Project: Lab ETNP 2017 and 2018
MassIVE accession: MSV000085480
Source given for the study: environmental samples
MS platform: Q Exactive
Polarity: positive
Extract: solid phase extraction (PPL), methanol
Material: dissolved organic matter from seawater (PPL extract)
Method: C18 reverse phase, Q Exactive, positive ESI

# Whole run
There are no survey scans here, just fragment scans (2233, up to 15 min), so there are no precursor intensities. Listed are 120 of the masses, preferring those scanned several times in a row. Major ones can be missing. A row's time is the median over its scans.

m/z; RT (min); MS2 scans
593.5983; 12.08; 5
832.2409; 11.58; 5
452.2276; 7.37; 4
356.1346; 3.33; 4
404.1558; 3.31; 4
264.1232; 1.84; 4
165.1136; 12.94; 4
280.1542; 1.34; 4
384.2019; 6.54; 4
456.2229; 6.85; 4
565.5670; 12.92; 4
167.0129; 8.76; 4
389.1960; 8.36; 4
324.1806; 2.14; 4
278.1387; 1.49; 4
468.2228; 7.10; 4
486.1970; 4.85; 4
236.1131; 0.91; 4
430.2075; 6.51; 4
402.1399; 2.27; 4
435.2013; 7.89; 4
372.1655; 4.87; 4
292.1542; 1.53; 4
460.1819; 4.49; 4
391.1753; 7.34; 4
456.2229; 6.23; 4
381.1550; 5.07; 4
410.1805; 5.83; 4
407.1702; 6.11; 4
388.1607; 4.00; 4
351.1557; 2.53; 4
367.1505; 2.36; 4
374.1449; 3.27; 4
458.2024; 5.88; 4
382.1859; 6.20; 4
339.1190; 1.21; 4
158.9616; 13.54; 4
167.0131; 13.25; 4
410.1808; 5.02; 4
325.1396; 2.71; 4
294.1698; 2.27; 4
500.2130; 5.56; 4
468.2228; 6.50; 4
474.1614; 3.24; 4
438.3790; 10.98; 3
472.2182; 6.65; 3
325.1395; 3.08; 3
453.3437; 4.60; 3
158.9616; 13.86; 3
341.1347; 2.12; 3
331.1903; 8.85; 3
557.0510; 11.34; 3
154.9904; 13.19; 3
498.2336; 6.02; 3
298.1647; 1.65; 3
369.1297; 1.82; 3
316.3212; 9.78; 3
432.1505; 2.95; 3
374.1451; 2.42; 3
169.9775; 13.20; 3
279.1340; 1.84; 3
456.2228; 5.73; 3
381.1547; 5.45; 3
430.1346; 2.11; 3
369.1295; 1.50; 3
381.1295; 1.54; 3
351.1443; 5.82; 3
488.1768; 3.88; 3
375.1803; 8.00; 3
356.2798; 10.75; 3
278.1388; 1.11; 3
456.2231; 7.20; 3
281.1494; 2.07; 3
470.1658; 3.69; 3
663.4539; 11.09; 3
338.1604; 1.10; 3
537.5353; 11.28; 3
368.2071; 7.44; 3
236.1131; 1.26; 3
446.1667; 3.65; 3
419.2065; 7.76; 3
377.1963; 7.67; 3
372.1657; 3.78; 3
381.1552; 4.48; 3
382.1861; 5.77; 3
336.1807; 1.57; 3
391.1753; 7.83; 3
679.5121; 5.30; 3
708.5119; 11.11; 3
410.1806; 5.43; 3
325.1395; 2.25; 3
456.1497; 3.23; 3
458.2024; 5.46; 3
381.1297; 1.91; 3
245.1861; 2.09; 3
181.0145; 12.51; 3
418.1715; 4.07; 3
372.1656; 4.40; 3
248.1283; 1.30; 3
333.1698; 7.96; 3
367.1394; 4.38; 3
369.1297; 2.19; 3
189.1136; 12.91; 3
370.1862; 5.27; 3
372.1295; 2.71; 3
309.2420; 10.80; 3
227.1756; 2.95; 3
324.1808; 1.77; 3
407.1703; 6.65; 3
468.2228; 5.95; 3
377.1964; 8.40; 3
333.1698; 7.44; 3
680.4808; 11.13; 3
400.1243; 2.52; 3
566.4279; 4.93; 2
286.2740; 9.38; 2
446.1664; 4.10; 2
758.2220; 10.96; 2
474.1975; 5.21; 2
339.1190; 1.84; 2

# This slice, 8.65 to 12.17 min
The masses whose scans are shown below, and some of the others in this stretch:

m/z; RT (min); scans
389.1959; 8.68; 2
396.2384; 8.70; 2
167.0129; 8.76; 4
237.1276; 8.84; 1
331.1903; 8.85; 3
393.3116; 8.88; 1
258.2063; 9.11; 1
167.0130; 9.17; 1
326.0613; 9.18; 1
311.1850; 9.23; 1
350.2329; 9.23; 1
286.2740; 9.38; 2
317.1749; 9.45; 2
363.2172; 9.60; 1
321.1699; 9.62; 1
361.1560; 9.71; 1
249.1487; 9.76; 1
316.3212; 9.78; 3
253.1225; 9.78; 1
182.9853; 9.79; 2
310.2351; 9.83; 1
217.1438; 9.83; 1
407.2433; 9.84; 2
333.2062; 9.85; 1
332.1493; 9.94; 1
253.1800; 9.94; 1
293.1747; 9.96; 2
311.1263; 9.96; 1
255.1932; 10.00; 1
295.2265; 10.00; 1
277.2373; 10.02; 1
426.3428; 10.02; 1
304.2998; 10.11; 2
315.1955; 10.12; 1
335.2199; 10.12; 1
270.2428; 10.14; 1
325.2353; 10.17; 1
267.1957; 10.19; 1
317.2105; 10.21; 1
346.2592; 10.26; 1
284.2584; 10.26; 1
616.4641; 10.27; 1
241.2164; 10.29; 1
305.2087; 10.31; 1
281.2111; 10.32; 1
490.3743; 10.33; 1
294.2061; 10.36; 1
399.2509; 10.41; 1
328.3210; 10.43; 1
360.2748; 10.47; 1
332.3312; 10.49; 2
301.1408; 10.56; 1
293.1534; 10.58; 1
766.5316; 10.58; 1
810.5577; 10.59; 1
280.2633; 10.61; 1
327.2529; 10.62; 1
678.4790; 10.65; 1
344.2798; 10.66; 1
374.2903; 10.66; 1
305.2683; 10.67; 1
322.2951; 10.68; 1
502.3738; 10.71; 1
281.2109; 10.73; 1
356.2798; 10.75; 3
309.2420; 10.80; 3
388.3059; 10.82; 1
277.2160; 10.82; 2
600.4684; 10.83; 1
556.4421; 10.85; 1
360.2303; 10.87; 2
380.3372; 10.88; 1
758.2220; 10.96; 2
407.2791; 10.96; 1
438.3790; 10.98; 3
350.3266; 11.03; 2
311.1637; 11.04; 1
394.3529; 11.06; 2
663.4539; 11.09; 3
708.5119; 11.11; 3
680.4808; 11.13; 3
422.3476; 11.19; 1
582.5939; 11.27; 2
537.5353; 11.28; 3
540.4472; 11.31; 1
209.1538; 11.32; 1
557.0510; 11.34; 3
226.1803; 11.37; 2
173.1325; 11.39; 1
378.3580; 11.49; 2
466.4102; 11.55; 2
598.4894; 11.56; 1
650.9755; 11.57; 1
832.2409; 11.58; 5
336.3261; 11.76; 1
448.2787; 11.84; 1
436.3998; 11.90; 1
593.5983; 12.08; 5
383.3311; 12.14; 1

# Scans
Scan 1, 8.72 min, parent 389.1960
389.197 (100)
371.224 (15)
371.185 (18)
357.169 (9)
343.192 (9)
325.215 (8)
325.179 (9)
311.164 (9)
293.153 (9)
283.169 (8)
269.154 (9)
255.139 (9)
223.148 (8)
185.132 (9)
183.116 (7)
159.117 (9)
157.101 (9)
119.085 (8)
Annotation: Neutral losses: H2O to 371.185, CH4O to 357.169, CH2O2 to 343.192, CH2O2 + H2O to 325.179. [M+H]+ of C22H28O6; best candidate, uncertain: Quassin, COC1=CC(C)C2CC3OC(=O)CC4C(C)=C(OC)C(=O)C(C2(C)C1=O)C34C. (p = 0.61). Class: Prenol lipids.
Ranked candidates for C22H28O6 [M+H]+: Quassin, COC1=CC(C)C2CC3OC(=O)CC4C(C)=C(OC)C(=O)C(C2(C)C1=O)C34C (61%); COC1=CC(C)C2CC3OC(=O)C=C4C(C)C5OCOC5C(C43C)C2(C)C1=O (7%); other (32%)

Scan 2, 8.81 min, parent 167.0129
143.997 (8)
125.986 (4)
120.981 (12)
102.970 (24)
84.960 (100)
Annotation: Likely inorganic or metal-containing ion. (p = 0.80)

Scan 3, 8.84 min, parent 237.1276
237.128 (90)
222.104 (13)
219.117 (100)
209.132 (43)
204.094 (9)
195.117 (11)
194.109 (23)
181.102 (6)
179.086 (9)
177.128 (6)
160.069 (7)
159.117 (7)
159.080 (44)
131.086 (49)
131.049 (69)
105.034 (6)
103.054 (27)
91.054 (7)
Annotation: Composition C17H17O+; not identified further. (p = 1.00)

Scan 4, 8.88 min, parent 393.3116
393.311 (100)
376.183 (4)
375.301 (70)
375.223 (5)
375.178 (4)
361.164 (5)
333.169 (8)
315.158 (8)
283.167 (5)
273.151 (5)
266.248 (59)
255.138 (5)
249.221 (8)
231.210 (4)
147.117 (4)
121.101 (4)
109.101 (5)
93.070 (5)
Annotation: Neutral losses: H2O to 375.301. Ion formula probably C23H41N2O3+. (p = 0.64)

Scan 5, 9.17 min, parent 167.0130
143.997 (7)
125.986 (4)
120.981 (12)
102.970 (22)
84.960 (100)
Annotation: Likely inorganic or metal-containing ion. (p = 0.80)

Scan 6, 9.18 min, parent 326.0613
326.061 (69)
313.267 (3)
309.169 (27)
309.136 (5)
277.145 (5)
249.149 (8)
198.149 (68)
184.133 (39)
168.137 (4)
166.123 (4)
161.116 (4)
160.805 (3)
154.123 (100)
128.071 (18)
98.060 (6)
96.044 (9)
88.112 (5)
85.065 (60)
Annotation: Small ions: 128.071 C6H10NO2+, 98.060 C5H8NO+, 88.112 C5H14N+, 85.065 C5H9O+. No formula scored well. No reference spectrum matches.

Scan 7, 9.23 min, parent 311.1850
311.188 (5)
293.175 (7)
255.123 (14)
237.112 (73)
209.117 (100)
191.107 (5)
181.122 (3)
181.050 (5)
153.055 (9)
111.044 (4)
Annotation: Neutral losses: C4H8 to 255.123. Likely formula C17H26O5 ([M+H]+, ion C17H27O5+). (p = 0.83)

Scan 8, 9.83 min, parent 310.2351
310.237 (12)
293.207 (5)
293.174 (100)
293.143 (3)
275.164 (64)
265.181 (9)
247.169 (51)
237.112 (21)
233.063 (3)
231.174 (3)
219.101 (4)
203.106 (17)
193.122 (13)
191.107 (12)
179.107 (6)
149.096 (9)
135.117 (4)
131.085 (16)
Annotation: Composition C16H33NNaO3+; not identified further. This ion alone may not settle the call. Much of the strong signal is not assigned to this ion.

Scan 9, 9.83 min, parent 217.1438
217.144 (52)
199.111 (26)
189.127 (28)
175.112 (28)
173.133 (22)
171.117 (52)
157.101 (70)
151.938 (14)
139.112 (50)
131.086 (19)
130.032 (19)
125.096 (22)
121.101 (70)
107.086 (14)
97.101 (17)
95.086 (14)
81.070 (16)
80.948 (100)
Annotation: Composition C11H21O4+; not identified further. This scan alone may not settle the call.

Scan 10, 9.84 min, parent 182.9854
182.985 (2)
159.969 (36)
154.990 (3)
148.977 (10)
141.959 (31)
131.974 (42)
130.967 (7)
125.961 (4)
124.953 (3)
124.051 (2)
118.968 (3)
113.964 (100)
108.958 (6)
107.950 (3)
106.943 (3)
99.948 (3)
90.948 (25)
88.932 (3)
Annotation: Reads as iron adduct ion (FeC5H7N2O2+). (p = 0.91)

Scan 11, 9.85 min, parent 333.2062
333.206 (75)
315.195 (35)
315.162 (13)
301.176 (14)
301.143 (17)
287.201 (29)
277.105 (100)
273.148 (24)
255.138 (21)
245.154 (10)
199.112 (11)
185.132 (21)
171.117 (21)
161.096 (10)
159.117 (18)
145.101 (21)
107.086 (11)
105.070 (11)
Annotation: Neutral losses: H2O to 315.195, CH2O2 to 287.201. Composition C20H29O4+; not identified further. (p = 1.00)

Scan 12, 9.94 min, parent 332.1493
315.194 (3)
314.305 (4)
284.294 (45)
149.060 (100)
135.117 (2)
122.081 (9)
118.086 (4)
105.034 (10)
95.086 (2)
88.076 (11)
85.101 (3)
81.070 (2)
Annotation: [M+NH4]+ of C18H18O5, probably Diethylene glycol dibenzoate, O=C(OCCOCCOC(=O)c1ccccc1)c1ccccc1. (p = 0.87). Class: Benzene and substituted derivatives.
Ranked candidates for C18H18O5 [M+NH4]+: Diethylene glycol dibenzoate, O=C(OCCOCCOC(=O)c1ccccc1)c1ccccc1 (87%); other (13%)

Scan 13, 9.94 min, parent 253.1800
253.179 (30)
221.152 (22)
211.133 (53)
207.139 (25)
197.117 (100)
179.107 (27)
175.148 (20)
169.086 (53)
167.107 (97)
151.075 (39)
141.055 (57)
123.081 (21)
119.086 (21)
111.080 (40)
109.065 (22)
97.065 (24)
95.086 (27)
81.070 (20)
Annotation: Neutral losses: C3H6 to 211.133, C2H6O to 207.139, C4H8 to 197.117. Likely formula C15H24O3 ([M+H]+, ion C15H25O3+). (p = 0.72)

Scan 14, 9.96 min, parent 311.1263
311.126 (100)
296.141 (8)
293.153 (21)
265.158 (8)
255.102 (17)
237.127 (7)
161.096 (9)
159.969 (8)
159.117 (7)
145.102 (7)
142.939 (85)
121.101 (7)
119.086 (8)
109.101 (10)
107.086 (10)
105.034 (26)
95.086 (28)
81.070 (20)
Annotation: Small ions: 119.086 C9H11+, 109.101 C8H13+, 107.086 C8H11+, 95.086 C7H11+, 81.070 C6H9+. No formula scored well. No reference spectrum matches.

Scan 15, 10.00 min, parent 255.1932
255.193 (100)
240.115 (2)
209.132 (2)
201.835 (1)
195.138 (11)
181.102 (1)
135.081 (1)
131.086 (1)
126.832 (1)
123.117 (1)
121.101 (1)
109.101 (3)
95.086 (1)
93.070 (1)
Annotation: Ion formula probably C13H28NaO3+. This ion alone may not settle the call.

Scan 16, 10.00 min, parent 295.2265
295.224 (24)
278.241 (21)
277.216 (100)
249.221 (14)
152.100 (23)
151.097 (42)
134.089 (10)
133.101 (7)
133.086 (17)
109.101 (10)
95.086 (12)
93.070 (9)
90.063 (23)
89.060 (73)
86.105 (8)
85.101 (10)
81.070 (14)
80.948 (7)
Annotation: Neutral losses: H2O to 277.216, CH2O2 to 249.221. Likely formula C18H30O3 ([M+H]+, ion C18H31O3+). (p = 0.86)

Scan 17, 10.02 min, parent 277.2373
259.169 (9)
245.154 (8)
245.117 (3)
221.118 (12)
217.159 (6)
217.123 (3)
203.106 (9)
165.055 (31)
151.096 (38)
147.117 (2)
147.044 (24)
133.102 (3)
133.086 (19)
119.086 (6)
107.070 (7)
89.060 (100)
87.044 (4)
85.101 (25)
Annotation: [M+H]+ of C15H32O4; best candidate, uncertain: 2-[2-(2-nonoxyethoxy)ethoxy]ethanol, CCCCCCCCCOCCOCCOCCO. (p = 0.61). Class: Organooxygen compounds.
Ranked candidates for C15H32O4 [M+H]+: 2-[2-(2-nonoxyethoxy)ethoxy]ethanol, CCCCCCCCCOCCOCCOCCO (61%); other (39%)

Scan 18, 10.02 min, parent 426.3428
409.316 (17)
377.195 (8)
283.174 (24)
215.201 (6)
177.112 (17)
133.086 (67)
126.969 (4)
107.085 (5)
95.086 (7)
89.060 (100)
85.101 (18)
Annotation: Neutral losses: NH3 to 409.316. [M+NH4]+ of C21H44O7; best candidate, uncertain: CCCCCCCCCOCCOCCOCCOCCOCCOCCO. (p = 0.64). Class: Organooxygen compounds.
Ranked candidates for C21H44O7 [M+NH4]+: CCCCCCCCCOCCOCCOCCOCCOCCOCCO (64%); other (36%)

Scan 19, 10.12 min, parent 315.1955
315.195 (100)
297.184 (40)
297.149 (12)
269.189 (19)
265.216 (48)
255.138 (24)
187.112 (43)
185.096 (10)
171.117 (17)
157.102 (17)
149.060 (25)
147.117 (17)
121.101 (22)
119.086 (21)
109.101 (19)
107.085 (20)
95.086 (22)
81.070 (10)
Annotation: Neutral losses: H2O to 297.184, CH2O2 to 269.189. Composition C20H27O3+; not identified further. (p = 0.99).
Ranked candidates for C20H28O4 [M+H-H2O]+: CC(C)(O)c1ccc2c(c1)C(O)CC1C(C)(C(=O)O)CCCC21C (6%); CC(C)c1ccc2c(c1)C(OO)CC1C(C)(C(=O)O)CCCC21C (6%); other (88%)

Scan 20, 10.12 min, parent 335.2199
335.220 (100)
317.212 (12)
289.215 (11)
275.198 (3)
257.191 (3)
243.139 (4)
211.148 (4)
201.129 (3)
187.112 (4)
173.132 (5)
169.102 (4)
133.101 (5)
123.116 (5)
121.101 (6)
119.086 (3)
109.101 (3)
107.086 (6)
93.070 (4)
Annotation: Neutral losses: CH2O2 to 289.215, C2H4O2 to 275.198. Ion formula probably C20H31O4+. This scan alone may not settle the call. (p = 0.76)

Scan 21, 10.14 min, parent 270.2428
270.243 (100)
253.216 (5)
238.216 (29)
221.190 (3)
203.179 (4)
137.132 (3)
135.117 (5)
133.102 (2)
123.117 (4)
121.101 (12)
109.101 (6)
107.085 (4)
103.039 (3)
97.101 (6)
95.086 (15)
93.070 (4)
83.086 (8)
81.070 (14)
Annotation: Composition C16H32NO2+; not identified further. (p = 1.00)

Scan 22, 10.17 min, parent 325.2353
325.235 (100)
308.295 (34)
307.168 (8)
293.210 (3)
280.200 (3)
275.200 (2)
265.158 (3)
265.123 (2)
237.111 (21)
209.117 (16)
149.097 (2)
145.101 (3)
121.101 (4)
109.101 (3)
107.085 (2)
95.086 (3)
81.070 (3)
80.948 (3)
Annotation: Ion formula probably C17H34NaO4+. This ion alone may not settle the call.

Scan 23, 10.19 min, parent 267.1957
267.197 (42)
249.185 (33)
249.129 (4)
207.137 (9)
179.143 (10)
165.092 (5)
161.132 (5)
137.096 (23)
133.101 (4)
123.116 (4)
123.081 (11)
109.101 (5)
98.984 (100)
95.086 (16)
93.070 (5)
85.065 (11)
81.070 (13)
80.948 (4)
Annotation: Neutral losses: H2O to 249.185. Likely formula C16H26O3 ([M+H]+, ion C16H27O3+). (p = 0.86)

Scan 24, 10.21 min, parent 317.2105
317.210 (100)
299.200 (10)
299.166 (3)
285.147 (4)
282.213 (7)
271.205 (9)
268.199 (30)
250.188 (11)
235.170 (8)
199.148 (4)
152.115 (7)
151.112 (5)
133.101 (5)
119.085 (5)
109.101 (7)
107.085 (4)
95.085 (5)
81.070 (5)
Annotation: Neutral losses: H2O to 299.200, CH2O2 to 271.205. Composition C20H29O3+; not identified further. (p = 1.00)

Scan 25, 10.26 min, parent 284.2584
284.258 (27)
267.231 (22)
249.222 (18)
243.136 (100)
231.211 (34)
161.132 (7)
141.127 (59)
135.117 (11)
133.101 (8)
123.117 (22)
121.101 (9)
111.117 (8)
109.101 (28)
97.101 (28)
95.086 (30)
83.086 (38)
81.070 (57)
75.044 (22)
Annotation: Neutral losses: NH3 to 267.231, H2O + NH3 to 249.222. Composition C17H34NO2+; not identified further. (p = 1.00)

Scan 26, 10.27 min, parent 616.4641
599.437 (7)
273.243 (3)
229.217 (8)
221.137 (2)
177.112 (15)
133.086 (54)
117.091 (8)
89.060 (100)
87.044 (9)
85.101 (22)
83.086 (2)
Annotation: Level 3: related to the [M+NH4]+ ion of Polidocanol, CCCCCCCCCCCCOCCOCCOCCOCCOCCOCCOCCOCCOCCO, with +O (+15.9949 Da). 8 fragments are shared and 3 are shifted. Likely C30H62O11, observed as [M+NH4]+. The link is tentative.

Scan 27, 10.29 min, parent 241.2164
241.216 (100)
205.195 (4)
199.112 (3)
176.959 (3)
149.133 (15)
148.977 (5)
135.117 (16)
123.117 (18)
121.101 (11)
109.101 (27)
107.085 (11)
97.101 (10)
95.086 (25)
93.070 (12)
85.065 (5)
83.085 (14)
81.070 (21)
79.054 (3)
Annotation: Neutral losses: 2 H2O to 205.195. Likely formula C15H28O2 ([M+H]+, ion C15H29O2+). (p = 0.87)

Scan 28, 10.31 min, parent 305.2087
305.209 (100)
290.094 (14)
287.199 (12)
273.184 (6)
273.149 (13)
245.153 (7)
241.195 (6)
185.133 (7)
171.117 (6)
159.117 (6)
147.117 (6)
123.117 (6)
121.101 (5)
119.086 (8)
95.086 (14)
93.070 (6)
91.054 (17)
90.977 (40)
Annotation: Neutral losses: H2O to 287.199. Likely formula C17H30O3 ([M+Na]+, ion C17H30NaO3+). This ion alone may not settle the call. (p = 0.79)

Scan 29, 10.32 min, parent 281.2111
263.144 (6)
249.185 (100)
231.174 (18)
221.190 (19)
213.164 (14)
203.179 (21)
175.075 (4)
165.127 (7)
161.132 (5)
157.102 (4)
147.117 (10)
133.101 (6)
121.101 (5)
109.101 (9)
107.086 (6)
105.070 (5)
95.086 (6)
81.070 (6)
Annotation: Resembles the [M+H]+ spectrum of Methyl jasmonate (CCC=CCC1C(=O)CCC1CC(=O)OC, m/z 225.1485); the precursor differs by +C4H8. (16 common, 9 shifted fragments) That gives C17H28O3 ([M+H]+). The formula is firmer than the structure.

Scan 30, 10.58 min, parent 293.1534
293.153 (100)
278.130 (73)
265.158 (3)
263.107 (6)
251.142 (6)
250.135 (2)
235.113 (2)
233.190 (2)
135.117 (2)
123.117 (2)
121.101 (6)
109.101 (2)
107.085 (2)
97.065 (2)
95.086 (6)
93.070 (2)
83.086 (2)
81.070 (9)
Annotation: Composition C20H21O2+; not identified further. (p = 1.00)

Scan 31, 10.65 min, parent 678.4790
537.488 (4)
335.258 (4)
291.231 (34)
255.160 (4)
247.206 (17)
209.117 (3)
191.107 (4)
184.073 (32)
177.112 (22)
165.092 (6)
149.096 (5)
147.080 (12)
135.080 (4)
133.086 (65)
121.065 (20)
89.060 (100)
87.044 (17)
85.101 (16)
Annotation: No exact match. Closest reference: Nonoxynol-9, CCCCCCCCCc1ccc(OCCOCCOCCOCCOCCOCCOCCOCCOCCO)cc1 ([M+NH4]+ 634.4525), shifted by +44.0262 (+C2H4O). 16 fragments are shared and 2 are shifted. So [M+NH4]+ of C35H64O11. The link is tentative.

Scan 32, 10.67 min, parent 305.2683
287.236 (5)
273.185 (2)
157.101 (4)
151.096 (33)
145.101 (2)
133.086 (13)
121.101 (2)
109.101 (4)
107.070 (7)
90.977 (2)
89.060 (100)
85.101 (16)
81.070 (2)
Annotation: Tentatively 2-[2-(2-undecoxyethoxy)ethoxy]ethanol, CCCCCCCCCCCOCCOCCOCCO or a related isomer (C17H36O4, [M+H]+). (p = 0.70) Class: Organooxygen compounds.

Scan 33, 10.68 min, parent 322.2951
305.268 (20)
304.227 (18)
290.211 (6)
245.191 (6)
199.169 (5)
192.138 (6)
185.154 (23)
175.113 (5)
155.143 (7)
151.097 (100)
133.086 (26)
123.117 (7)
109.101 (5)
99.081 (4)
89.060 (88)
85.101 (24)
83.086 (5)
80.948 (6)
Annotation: Elutes with scan 32, and the two masses fit one molecule, C17H36O4, as [M+H]+ there and [M+NH4]+ here. So this ion is probably C17H40NO4+.
Ranked candidates for C17H36O4 [M+NH4]+: 2-[2-(2-undecoxyethoxy)ethoxy]ethanol, CCCCCCCCCCCOCCOCCOCCO (47%); other (53%)

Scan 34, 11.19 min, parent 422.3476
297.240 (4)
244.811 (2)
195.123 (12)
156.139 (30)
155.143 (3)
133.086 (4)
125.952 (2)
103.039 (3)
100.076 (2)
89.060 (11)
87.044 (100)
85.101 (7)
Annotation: Composition C22H48NO6+; not identified further. (p = 0.94)

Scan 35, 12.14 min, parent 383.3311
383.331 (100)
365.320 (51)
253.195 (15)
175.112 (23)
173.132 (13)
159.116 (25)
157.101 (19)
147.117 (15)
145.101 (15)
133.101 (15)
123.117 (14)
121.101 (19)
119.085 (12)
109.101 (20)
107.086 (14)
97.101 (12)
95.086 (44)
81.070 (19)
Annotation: Composition C27H43O+; not identified further. (p = 1.00) Class: Steroids and steroid derivatives.

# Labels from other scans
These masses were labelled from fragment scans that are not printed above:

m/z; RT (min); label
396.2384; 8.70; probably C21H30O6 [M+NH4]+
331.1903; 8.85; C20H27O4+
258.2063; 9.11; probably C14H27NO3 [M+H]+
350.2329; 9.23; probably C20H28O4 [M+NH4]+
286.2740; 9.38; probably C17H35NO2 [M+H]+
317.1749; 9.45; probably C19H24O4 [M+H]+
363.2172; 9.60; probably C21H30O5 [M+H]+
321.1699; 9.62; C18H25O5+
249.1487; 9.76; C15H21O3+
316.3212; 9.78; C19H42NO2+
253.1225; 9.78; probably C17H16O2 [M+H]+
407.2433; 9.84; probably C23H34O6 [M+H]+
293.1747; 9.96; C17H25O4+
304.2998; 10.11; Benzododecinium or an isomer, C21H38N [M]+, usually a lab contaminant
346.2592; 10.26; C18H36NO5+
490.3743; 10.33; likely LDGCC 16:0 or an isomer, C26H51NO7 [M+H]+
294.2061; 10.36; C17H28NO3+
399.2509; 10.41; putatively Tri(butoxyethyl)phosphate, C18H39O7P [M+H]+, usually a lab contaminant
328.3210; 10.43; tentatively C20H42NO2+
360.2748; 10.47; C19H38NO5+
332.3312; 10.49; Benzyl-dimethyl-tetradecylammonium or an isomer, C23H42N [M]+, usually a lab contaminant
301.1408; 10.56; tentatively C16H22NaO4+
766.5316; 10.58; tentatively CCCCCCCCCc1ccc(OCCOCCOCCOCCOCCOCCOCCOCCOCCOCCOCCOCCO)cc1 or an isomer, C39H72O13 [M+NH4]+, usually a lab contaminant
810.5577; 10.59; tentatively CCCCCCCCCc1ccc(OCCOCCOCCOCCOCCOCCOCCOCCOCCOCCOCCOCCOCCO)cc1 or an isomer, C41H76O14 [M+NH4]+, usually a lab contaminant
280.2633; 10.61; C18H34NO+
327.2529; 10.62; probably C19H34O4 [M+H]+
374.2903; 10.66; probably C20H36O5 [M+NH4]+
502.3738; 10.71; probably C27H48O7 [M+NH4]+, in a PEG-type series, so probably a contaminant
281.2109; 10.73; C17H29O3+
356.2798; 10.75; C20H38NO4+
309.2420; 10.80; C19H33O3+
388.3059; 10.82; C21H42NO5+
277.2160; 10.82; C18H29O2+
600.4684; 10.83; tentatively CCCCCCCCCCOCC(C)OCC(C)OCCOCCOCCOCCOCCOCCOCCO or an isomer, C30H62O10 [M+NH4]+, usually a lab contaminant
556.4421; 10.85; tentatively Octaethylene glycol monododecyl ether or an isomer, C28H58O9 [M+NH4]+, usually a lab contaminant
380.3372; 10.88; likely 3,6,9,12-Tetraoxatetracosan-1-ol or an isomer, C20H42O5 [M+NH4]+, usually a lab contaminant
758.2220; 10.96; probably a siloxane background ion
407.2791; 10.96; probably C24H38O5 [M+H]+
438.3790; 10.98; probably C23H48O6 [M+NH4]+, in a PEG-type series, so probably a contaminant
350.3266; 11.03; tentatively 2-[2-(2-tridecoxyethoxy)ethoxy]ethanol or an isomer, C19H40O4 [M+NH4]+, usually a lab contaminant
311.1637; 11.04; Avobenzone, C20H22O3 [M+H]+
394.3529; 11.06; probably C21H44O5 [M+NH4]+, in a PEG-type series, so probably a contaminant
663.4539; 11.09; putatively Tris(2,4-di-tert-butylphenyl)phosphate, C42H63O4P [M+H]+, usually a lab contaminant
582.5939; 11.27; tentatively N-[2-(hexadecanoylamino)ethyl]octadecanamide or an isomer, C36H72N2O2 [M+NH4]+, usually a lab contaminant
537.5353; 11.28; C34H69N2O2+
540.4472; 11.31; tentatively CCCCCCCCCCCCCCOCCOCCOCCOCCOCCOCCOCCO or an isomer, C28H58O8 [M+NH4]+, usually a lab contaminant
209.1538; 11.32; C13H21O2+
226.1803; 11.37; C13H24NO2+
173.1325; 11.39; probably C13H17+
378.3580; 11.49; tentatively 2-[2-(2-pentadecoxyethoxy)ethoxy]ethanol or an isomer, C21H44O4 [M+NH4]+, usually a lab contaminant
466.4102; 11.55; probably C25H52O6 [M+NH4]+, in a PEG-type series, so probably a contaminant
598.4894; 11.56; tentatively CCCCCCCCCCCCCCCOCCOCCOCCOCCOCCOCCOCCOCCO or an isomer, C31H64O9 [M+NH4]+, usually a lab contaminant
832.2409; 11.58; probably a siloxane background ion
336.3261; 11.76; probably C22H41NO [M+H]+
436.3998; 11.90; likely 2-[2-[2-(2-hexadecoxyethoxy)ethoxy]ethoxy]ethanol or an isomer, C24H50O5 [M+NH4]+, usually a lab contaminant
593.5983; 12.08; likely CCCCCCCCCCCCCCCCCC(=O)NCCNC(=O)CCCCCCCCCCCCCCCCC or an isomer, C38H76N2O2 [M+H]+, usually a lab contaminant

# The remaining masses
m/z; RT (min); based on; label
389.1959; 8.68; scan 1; tentatively Quassin, C22H28O6 [M+H]+
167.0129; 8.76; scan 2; probably an inorganic or metal-containing ion
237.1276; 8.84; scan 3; C17H17O+
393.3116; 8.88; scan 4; tentatively C23H41N2O3+
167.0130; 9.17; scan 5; probably an inorganic or metal-containing ion
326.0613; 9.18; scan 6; unlabelled
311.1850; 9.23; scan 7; probably C17H26O5 [M+H]+
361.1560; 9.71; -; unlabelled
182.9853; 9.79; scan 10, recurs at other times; probably an iron adduct ion (perhaps background, or a peak's tail)
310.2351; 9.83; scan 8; probably C16H33NNaO3+ (the spectrum may be mixed)
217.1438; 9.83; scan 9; probably C11H21O4+
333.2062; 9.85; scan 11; C20H29O4+
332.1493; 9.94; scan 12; likely Diethylene glycol dibenzoate, C18H18O5 [M+NH4]+, usually a lab contaminant
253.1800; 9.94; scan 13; probably C15H24O3 [M+H]+
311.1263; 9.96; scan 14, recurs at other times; unlabelled (perhaps background, or a peak's tail)
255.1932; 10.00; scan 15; tentatively C13H28NaO3+
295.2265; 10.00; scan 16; probably C18H30O3 [M+H]+
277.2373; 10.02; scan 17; tentatively 2-[2-(2-nonoxyethoxy)ethoxy]ethanol, C15H32O4 [M+H]+, usually a lab contaminant
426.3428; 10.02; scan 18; tentatively CCCCCCCCCOCCOCCOCCOCCOCCOCCO, C21H44O7 [M+NH4]+, usually a lab contaminant
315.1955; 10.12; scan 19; C20H27O3+
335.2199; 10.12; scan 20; tentatively C20H31O4+
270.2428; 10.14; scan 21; C16H32NO2+
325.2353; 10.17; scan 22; tentatively C17H34NaO4+
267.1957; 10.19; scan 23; probably C16H26O3 [M+H]+
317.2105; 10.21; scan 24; C20H29O3+
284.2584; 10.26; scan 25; C17H34NO2+
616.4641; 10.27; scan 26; probably C30H62O11 [M+NH4]+
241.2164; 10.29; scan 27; probably C15H28O2 [M+H]+
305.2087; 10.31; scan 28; probably C17H30O3 [M+Na]+
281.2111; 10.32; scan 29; probably C17H28O3 [M+H]+
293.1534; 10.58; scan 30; C20H21O2+
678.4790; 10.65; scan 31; probably C35H64O11 [M+NH4]+, in a PEG-type series, so probably a contaminant
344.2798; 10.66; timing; probably [M+NH4]+ of the molecule that gives 327.2529 (C19H34O4)
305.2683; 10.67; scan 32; tentatively 2-[2-(2-undecoxyethoxy)ethoxy]ethanol or an isomer, C17H36O4 [M+H]+, usually a lab contaminant
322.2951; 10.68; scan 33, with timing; probably [M+NH4]+ of the molecule that gives 305.2683 (tentatively 2-[2-(2-undecoxyethoxy)ethoxy]ethanol or an isomer), usually a lab contaminant
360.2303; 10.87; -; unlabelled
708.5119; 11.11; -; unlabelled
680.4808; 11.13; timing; probably [M+NH4]+ of the molecule that gives 663.4539 (putatively Tris(2,4-di-tert-butylphenyl)phosphate), usually a lab contaminant
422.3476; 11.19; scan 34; C22H48NO6+
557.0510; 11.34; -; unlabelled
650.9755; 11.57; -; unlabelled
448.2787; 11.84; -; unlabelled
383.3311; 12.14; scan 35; C27H43O+

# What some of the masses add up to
- At 10.62 min, 2 masses probably come from one molecule, C19H34O4: 327.2529 [M+H]+ and 344.2798 [M+NH4]+.
- At 10.67 min, 2 masses probably come from one molecule, tentatively 2-[2-(2-undecoxyethoxy)ethoxy]ethanol or an isomer (C17H36O4), usually a lab contaminant: 305.2683 [M+H]+ and 322.2951 [M+NH4]+.
- At 11.09 min, 2 masses probably come from one molecule, putatively Tris(2,4-di-tert-butylphenyl)phosphate (C42H63O4P), usually a lab contaminant: 663.4539 [M+H]+ and 680.4808 [M+NH4]+.